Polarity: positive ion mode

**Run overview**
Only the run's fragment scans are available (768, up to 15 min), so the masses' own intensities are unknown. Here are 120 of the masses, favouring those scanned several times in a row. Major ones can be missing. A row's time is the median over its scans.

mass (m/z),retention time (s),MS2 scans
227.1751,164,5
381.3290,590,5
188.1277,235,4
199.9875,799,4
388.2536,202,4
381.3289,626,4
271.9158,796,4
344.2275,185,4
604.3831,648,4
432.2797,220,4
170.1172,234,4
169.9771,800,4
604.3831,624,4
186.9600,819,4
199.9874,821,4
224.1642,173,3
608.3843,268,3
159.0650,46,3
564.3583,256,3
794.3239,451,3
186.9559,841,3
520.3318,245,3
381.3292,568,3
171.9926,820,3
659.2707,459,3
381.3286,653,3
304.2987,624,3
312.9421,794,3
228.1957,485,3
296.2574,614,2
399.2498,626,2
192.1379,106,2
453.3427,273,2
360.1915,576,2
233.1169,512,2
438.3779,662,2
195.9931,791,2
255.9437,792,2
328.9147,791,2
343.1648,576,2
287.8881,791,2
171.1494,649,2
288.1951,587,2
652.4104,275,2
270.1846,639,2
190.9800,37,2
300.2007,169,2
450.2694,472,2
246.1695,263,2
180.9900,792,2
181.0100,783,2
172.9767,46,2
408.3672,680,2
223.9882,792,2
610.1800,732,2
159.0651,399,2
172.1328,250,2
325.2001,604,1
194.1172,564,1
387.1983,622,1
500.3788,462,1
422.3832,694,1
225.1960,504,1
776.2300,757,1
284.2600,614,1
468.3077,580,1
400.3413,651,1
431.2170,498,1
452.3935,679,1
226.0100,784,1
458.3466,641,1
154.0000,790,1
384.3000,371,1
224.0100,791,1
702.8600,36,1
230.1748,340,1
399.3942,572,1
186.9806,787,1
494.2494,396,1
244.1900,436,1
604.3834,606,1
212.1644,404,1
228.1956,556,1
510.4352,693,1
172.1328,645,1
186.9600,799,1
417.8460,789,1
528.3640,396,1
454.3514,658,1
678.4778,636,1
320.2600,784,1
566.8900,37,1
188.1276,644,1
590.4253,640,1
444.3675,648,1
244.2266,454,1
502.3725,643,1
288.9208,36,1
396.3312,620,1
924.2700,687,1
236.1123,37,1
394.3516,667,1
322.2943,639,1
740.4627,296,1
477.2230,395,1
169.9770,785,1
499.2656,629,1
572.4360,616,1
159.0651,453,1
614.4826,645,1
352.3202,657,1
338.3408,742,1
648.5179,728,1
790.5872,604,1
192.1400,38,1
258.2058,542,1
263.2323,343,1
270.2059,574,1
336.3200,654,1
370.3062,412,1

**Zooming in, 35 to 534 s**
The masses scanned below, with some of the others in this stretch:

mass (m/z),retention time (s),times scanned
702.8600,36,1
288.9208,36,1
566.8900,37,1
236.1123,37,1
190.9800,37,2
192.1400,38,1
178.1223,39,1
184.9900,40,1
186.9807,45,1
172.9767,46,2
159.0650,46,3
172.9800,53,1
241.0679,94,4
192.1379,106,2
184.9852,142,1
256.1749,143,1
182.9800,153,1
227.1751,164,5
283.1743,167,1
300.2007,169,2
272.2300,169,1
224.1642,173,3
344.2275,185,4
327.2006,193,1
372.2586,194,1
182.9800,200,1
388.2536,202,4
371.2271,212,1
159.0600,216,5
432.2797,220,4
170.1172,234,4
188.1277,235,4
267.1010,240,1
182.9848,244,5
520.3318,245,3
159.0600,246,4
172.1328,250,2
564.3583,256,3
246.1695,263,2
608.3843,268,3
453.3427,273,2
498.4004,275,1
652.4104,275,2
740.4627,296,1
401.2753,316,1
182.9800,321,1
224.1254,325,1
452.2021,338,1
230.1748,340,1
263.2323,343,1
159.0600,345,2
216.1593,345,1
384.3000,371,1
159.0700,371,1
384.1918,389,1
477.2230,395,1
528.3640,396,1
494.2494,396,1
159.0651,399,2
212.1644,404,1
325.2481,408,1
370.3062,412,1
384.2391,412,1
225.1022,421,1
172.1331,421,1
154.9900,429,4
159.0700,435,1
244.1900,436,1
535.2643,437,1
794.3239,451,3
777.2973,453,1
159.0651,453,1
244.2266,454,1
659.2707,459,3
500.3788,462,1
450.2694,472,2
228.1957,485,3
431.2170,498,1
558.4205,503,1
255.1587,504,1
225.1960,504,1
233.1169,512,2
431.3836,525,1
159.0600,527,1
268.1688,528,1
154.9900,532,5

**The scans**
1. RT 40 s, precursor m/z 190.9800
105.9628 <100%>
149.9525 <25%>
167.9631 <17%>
Likely inorganic or metal-containing ion.

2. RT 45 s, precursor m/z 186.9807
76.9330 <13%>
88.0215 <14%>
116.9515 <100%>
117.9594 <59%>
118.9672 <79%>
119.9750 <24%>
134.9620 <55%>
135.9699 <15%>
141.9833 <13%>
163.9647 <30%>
Likely inorganic or metal-containing ion.

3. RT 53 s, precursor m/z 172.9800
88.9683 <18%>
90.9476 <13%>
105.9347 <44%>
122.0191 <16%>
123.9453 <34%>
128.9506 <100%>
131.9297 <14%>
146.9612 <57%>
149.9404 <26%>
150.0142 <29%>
Likely inorganic or metal-containing ion.

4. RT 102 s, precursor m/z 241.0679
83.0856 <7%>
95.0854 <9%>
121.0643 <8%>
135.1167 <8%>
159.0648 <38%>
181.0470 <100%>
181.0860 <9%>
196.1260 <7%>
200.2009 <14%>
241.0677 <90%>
Likely triacetin, CC(=O)OCC(COC(C)=O)OC(C)=O or a close isomer (C9H14O6, [M+Na]+).
Annotated peaks: 83.0856: C6H11+; 95.0854: C7H11+; 121.0643: C8H9O+; 159.0648: C7H11O4+ (loss of C2H3NaO2); 181.0470: C7H10NaO4+ (loss of C2H4O2); 241.0677: precursor
Structure candidates for C9H14O6 [M+Na]+, most likely first: triacetin, CC(=O)OCC(COC(C)=O)OC(C)=O: 0.46; other: 0.54

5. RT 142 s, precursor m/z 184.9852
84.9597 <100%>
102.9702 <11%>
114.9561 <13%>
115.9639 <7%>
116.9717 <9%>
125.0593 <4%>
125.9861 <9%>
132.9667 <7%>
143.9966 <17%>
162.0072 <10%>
Likely inorganic or metal-containing ion.

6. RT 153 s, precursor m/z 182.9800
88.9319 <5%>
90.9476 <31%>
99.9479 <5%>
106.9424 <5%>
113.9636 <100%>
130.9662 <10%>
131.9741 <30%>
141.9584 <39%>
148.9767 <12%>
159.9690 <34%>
Likely inorganic or metal-containing ion.

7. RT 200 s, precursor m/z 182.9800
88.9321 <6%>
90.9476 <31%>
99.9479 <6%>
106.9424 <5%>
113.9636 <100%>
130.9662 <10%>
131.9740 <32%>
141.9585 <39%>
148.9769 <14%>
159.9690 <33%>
Likely inorganic or metal-containing ion.

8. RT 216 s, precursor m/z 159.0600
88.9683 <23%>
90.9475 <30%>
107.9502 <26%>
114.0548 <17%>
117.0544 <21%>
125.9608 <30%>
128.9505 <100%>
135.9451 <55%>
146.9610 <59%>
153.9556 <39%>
Unassigned.

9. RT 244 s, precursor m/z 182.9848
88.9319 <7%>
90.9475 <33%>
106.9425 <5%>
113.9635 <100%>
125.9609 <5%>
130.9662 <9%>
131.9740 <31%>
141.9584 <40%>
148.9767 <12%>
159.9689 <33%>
Likely inorganic or metal-containing ion.

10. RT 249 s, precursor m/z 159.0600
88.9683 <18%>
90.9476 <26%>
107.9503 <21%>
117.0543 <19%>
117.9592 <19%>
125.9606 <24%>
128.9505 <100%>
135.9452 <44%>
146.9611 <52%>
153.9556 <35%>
Unassigned.

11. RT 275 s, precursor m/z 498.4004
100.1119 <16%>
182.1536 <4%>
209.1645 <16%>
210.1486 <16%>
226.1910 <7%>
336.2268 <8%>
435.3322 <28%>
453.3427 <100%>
Best ion formula, uncertain: C25H56NO8+. The call may need more than this one scan.
Annotated peaks: 182.1536: C11H20NO+; 210.1486: C12H20NO2+; 435.3322: C23H47O7+; 453.3427: C23H49O8+ (loss of C2H7N)
Structure candidates for C25H52O8 [M+NH4]+, most likely first: CCCCCCCCCCCOCCOCCOCCOCCOCCOCCOCCO: 0.29; other: 0.71

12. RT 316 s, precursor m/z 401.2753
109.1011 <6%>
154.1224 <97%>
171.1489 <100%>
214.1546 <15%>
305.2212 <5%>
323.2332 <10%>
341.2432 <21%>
Candidate ion formulas, none certain: C19H37N4O5+, score 0.59. The first would be C19H36N4O5 as [M+H]+. Under C19H37N4O5+: assigned product ions: 341.2432 C18H33N2O4+, 323.2332 C18H31N2O3+, 305.2212 C18H29N2O2+, 214.1546 C10H20N3O2+, 171.1489 C9H19N2O+, 154.1224 C9H16NO+, 109.1011 C8H13+.

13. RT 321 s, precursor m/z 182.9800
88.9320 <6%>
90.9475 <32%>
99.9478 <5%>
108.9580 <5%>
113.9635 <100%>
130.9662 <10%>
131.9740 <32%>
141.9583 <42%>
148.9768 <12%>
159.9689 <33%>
Likely inorganic or metal-containing ion.

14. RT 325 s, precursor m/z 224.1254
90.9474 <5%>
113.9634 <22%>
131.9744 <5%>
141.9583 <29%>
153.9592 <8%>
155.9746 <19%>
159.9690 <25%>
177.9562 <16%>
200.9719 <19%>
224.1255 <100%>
Likely inorganic or metal-containing ion.

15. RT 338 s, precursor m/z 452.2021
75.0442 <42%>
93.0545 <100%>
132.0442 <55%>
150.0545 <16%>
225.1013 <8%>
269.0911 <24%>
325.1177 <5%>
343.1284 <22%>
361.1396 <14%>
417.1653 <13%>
Ion C21H30N3O8+, likely [M+NH4]+ of C21H26N2O8; structure open.
Annotated peaks: 75.0442: C3H7O2+; 93.0545: C3H9O3+; 132.0442: C8H6NO+; 150.0545: C8H8NO2+; 225.1013: C14H13N2O+; 325.1177: C18H17N2O4+; 343.1284: C18H19N2O5+; 361.1396: C18H21N2O6+ (loss of C3H9NO2); 417.1653: C21H25N2O7+ (loss of H2O + NH3)
Structure candidates for C21H26N2O8 [M+NH4]+, most likely first: O=C(Nc1ccc(Cc2ccc(NC(=O)OCC(O)CO)cc2)cc1)OCC(O)CO (in silico): 0.19; other: 0.81

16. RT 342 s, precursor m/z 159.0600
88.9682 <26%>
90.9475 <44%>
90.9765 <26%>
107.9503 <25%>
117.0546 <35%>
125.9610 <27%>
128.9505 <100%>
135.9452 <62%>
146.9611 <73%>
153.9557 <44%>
Unknown.

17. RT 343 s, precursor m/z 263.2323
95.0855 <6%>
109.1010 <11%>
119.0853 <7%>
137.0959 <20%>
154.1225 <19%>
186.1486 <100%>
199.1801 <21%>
Candidate ion formulas, none certain: C13H31N2O3+, score 0.48.

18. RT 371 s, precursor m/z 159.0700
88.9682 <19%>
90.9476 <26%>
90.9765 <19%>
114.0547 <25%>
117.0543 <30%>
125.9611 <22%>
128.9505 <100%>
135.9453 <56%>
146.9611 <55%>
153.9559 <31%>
Unassigned.

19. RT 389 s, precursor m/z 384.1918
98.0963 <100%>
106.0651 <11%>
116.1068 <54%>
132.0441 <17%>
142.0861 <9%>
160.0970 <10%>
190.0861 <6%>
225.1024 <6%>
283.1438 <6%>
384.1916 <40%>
Ion C21H26N3O4+, likely [M+H]+ of C21H25N3O4; structure open.
Annotated peaks: 98.0963: C6H12N+; 106.0651: C7H8N+; 116.1068: C6H14NO+; 132.0441: C8H6NO+; 142.0861: C7H12NO2+; 160.0970: C7H14NO3+; 190.0861: C11H12NO2+; 225.1024: C14H13N2O+; 283.1438: C17H19N2O2+; 384.1916: precursor

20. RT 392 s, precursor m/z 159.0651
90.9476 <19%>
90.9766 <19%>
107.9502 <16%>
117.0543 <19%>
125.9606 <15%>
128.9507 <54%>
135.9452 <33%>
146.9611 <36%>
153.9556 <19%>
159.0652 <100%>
Likely inorganic or metal-containing ion.

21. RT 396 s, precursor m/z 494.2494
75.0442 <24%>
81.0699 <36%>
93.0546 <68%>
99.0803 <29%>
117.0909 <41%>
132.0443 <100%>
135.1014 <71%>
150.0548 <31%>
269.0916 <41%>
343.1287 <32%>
Best ion formula, uncertain: C24H36N3O8+. This ion alone may not settle the call.
Annotated peaks: 75.0442: C3H7O2+; 81.0699: C6H9+; 93.0546: C3H9O3+; 99.0803: C6H11O+; 117.0909: C6H13O2+; 132.0443: C8H6NO+; 135.1014: C6H15O3+; 150.0548: C8H8NO2+; 269.0916: C15H13N2O3+

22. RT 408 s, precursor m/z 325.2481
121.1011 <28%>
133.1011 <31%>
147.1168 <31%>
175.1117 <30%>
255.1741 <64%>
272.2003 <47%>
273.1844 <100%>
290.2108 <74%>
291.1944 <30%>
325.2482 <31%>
Best ion formula, uncertain: C18H33N2O3+. The call may need more than this one scan.
Annotated peaks: 121.1011: C9H13+; 133.1011: C10H13+; 147.1168: C11H15+; 175.1117: C12H15O+; 272.2003: C18H26NO+ (loss of 2 H2O + NH3); 290.2108: C18H28NO2+ (loss of H2O + NH3); 325.2482: precursor

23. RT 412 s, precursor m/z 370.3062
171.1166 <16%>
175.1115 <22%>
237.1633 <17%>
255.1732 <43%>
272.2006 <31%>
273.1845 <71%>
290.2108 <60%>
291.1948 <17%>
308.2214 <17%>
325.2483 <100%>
Losses from the precursor: C2H7N to 325.2483.

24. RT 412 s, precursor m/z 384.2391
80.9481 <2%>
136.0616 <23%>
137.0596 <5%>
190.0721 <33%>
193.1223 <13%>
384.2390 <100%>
Best ion formula, uncertain: C20H34NO6+. This scan alone may not settle the call.

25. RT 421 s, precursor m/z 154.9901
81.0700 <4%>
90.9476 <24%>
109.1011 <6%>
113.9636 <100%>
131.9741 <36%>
Reads as iron adduct ion (FeC4H7N2O+).

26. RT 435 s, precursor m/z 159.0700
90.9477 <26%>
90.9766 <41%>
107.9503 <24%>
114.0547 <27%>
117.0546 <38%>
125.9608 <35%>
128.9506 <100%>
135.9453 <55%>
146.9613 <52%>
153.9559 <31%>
Not annotated.

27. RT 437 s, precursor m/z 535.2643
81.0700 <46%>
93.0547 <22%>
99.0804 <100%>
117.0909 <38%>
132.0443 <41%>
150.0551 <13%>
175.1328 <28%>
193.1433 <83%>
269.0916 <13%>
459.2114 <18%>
Ion C27H39N2O9+, likely [M+H]+ of C27H38N2O9; structure open.
Annotated peaks: 81.0700: C6H9+; 93.0547: C3H9O3+; 99.0804: C6H11O+; 117.0909: C6H13O2+; 132.0443: C8H6NO+; 150.0551: C8H8NO2+; 175.1328: C9H19O3+; 193.1433: C9H21O4+; 269.0916: C15H13N2O3+; 459.2114: C24H31N2O7+ (loss of C3H8O2)

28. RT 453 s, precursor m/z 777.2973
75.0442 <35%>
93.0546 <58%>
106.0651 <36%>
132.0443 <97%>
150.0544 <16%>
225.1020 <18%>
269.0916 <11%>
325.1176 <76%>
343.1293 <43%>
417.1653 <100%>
No annotation.

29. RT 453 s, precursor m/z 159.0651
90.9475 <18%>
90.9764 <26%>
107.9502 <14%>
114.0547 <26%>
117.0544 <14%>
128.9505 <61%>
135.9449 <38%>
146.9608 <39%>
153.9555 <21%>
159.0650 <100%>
Best ion formula, uncertain: C7H11O4+. The call may need more than this one scan. Much of the strong signal is not assigned to this ion.

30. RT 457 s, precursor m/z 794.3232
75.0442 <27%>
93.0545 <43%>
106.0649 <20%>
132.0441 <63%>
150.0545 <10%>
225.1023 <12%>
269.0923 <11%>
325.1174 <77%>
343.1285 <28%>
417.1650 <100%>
Best ion formula, uncertain: C39H48N5O13+.
Annotated peaks: 75.0442: C3H7O2+; 93.0545: C3H9O3+; 106.0649: C7H8N+; 132.0441: C8H6NO+; 150.0545: C8H8NO2+; 225.1023: C14H13N2O+; 269.0923: C15H13N2O3+; 325.1174: C18H17N2O4+; 343.1285: C18H19N2O5+

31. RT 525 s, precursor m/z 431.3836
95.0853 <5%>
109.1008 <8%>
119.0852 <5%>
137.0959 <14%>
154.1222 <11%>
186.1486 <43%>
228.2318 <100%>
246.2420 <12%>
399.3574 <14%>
Ion C24H51N2O4+, likely [M+H]+ of C24H50N2O4; structure open.
Annotated peaks: 95.0853: C7H11+; 109.1008: C8H13+; 119.0852: C9H11+; 137.0959: C9H13O+; 154.1222: C9H16NO+; 186.1486: C10H20NO2+; 228.2318: C14H30NO+; 246.2420: C14H32NO2+; 399.3574: C23H47N2O3+ (loss of CH4O)

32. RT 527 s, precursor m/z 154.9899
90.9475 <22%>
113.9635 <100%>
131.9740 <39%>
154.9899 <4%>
Likely inorganic or metal-containing ion.

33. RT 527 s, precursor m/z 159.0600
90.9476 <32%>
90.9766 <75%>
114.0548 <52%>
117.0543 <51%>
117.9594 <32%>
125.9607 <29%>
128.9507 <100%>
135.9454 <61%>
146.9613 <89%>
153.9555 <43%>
Unknown.

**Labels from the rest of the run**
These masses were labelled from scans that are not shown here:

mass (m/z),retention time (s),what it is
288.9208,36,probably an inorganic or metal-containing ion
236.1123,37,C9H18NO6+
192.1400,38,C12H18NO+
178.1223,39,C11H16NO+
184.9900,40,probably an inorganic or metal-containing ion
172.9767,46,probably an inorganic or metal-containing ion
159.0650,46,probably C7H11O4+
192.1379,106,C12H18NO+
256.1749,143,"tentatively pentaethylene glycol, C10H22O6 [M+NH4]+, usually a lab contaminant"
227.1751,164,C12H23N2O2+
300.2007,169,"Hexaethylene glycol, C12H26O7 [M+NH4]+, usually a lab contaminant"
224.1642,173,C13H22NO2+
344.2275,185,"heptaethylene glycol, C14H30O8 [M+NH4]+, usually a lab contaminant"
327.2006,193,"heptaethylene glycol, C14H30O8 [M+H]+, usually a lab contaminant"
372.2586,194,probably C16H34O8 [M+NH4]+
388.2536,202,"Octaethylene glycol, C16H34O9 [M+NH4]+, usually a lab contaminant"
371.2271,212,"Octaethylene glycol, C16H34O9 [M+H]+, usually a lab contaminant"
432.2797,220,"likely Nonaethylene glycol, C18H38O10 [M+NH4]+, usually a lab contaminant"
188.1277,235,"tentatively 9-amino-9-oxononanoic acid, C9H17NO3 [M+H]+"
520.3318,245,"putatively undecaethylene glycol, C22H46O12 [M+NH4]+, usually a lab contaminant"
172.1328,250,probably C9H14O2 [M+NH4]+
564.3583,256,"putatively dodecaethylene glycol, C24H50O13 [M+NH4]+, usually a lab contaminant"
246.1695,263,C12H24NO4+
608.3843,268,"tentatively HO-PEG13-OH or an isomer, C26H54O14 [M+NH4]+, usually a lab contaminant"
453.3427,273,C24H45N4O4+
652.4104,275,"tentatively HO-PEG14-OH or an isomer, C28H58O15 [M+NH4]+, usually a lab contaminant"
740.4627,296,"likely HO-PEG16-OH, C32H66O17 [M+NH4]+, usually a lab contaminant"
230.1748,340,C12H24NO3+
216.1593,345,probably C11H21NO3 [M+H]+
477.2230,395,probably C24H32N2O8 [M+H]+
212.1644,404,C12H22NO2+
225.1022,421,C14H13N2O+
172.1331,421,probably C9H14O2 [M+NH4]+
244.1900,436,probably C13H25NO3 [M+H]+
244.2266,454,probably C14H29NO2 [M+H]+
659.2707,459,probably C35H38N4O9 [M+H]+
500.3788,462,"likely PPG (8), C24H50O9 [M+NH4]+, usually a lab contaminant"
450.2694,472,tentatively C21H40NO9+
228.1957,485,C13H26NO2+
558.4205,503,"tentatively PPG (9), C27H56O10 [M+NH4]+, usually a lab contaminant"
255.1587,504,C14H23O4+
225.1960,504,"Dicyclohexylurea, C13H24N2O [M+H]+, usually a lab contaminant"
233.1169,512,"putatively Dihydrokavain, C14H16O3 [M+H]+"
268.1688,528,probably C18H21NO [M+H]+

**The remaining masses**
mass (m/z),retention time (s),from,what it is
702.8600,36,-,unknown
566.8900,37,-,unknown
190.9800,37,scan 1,probably an inorganic or metal-containing ion
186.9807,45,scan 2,probably an inorganic or metal-containing ion
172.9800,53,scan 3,probably an inorganic or metal-containing ion
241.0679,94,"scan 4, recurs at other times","likely triacetin or an isomer, C9H14O6 [M+Na]+ (perhaps background, or a peak's tail)"
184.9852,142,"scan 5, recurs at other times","probably an inorganic or metal-containing ion (perhaps background, or a peak's tail)"
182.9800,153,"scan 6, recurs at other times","probably an inorganic or metal-containing ion (perhaps background, or a peak's tail)"
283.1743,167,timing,"probably [M+H]+ of the molecule that gives 300.2007 (Hexaethylene glycol), usually a lab contaminant"
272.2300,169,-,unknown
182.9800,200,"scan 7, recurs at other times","probably an inorganic or metal-containing ion (perhaps background, or a peak's tail)"
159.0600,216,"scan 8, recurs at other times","unknown (perhaps background, or a peak's tail)"
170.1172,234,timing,probably [M+H-H2O]+ of the molecule that gives 188.1277 (tentatively 9-amino-9-oxononanoic acid)
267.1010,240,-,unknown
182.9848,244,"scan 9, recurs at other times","probably an inorganic or metal-containing ion (perhaps background, or a peak's tail)"
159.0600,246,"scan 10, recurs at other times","unknown (perhaps background, or a peak's tail)"
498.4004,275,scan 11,tentatively C25H56NO8+
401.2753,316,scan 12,unknown
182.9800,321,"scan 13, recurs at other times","probably an inorganic or metal-containing ion (perhaps background, or a peak's tail)"
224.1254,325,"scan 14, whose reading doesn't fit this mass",unknown
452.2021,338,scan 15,probably C21H26N2O8 [M+NH4]+
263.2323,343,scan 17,unknown
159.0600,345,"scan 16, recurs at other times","unknown (perhaps background, or a peak's tail)"
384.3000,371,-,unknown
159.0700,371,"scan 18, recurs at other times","unknown (perhaps background, or a peak's tail)"
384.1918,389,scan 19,probably C21H25N3O4 [M+H]+
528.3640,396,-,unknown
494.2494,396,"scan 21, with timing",probably [M+NH4]+ of the molecule that gives 477.2230 (C24H32N2O8)
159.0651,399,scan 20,probably an inorganic or metal-containing ion
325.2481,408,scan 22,tentatively C18H33N2O3+
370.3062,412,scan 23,unknown
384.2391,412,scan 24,tentatively C20H34NO6+
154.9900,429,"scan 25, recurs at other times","probably an iron adduct ion (perhaps background, or a peak's tail)"
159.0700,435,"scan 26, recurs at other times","unknown (perhaps background, or a peak's tail)"
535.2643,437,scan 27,probably C27H38N2O9 [M+H]+
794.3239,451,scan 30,tentatively C39H48N5O13+
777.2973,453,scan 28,unknown
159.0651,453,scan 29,tentatively C7H11O4+ (the spectrum may be mixed)
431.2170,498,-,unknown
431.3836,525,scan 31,probably C24H50N2O4 [M+H]+
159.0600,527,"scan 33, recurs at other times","unknown (perhaps background, or a peak's tail)"
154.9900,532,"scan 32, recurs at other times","probably an inorganic or metal-containing ion (perhaps background, or a peak's tail)"

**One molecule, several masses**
- At 169 s, 2 masses probably come from one molecule, Hexaethylene glycol (C12H26O7), usually a lab contaminant: 300.2007 [M+NH4]+ and 283.1743 [M+H]+.
- At 235 s, 2 masses probably come from one molecule, tentatively 9-amino-9-oxononanoic acid (C9H17NO3): 188.1277 [M+H]+ and 170.1172 [M+H-H2O]+.
- At 395 s, 2 masses probably come from one molecule, C24H32N2O8: 477.2230 [M+H]+ and 494.2494 [M+NH4]+.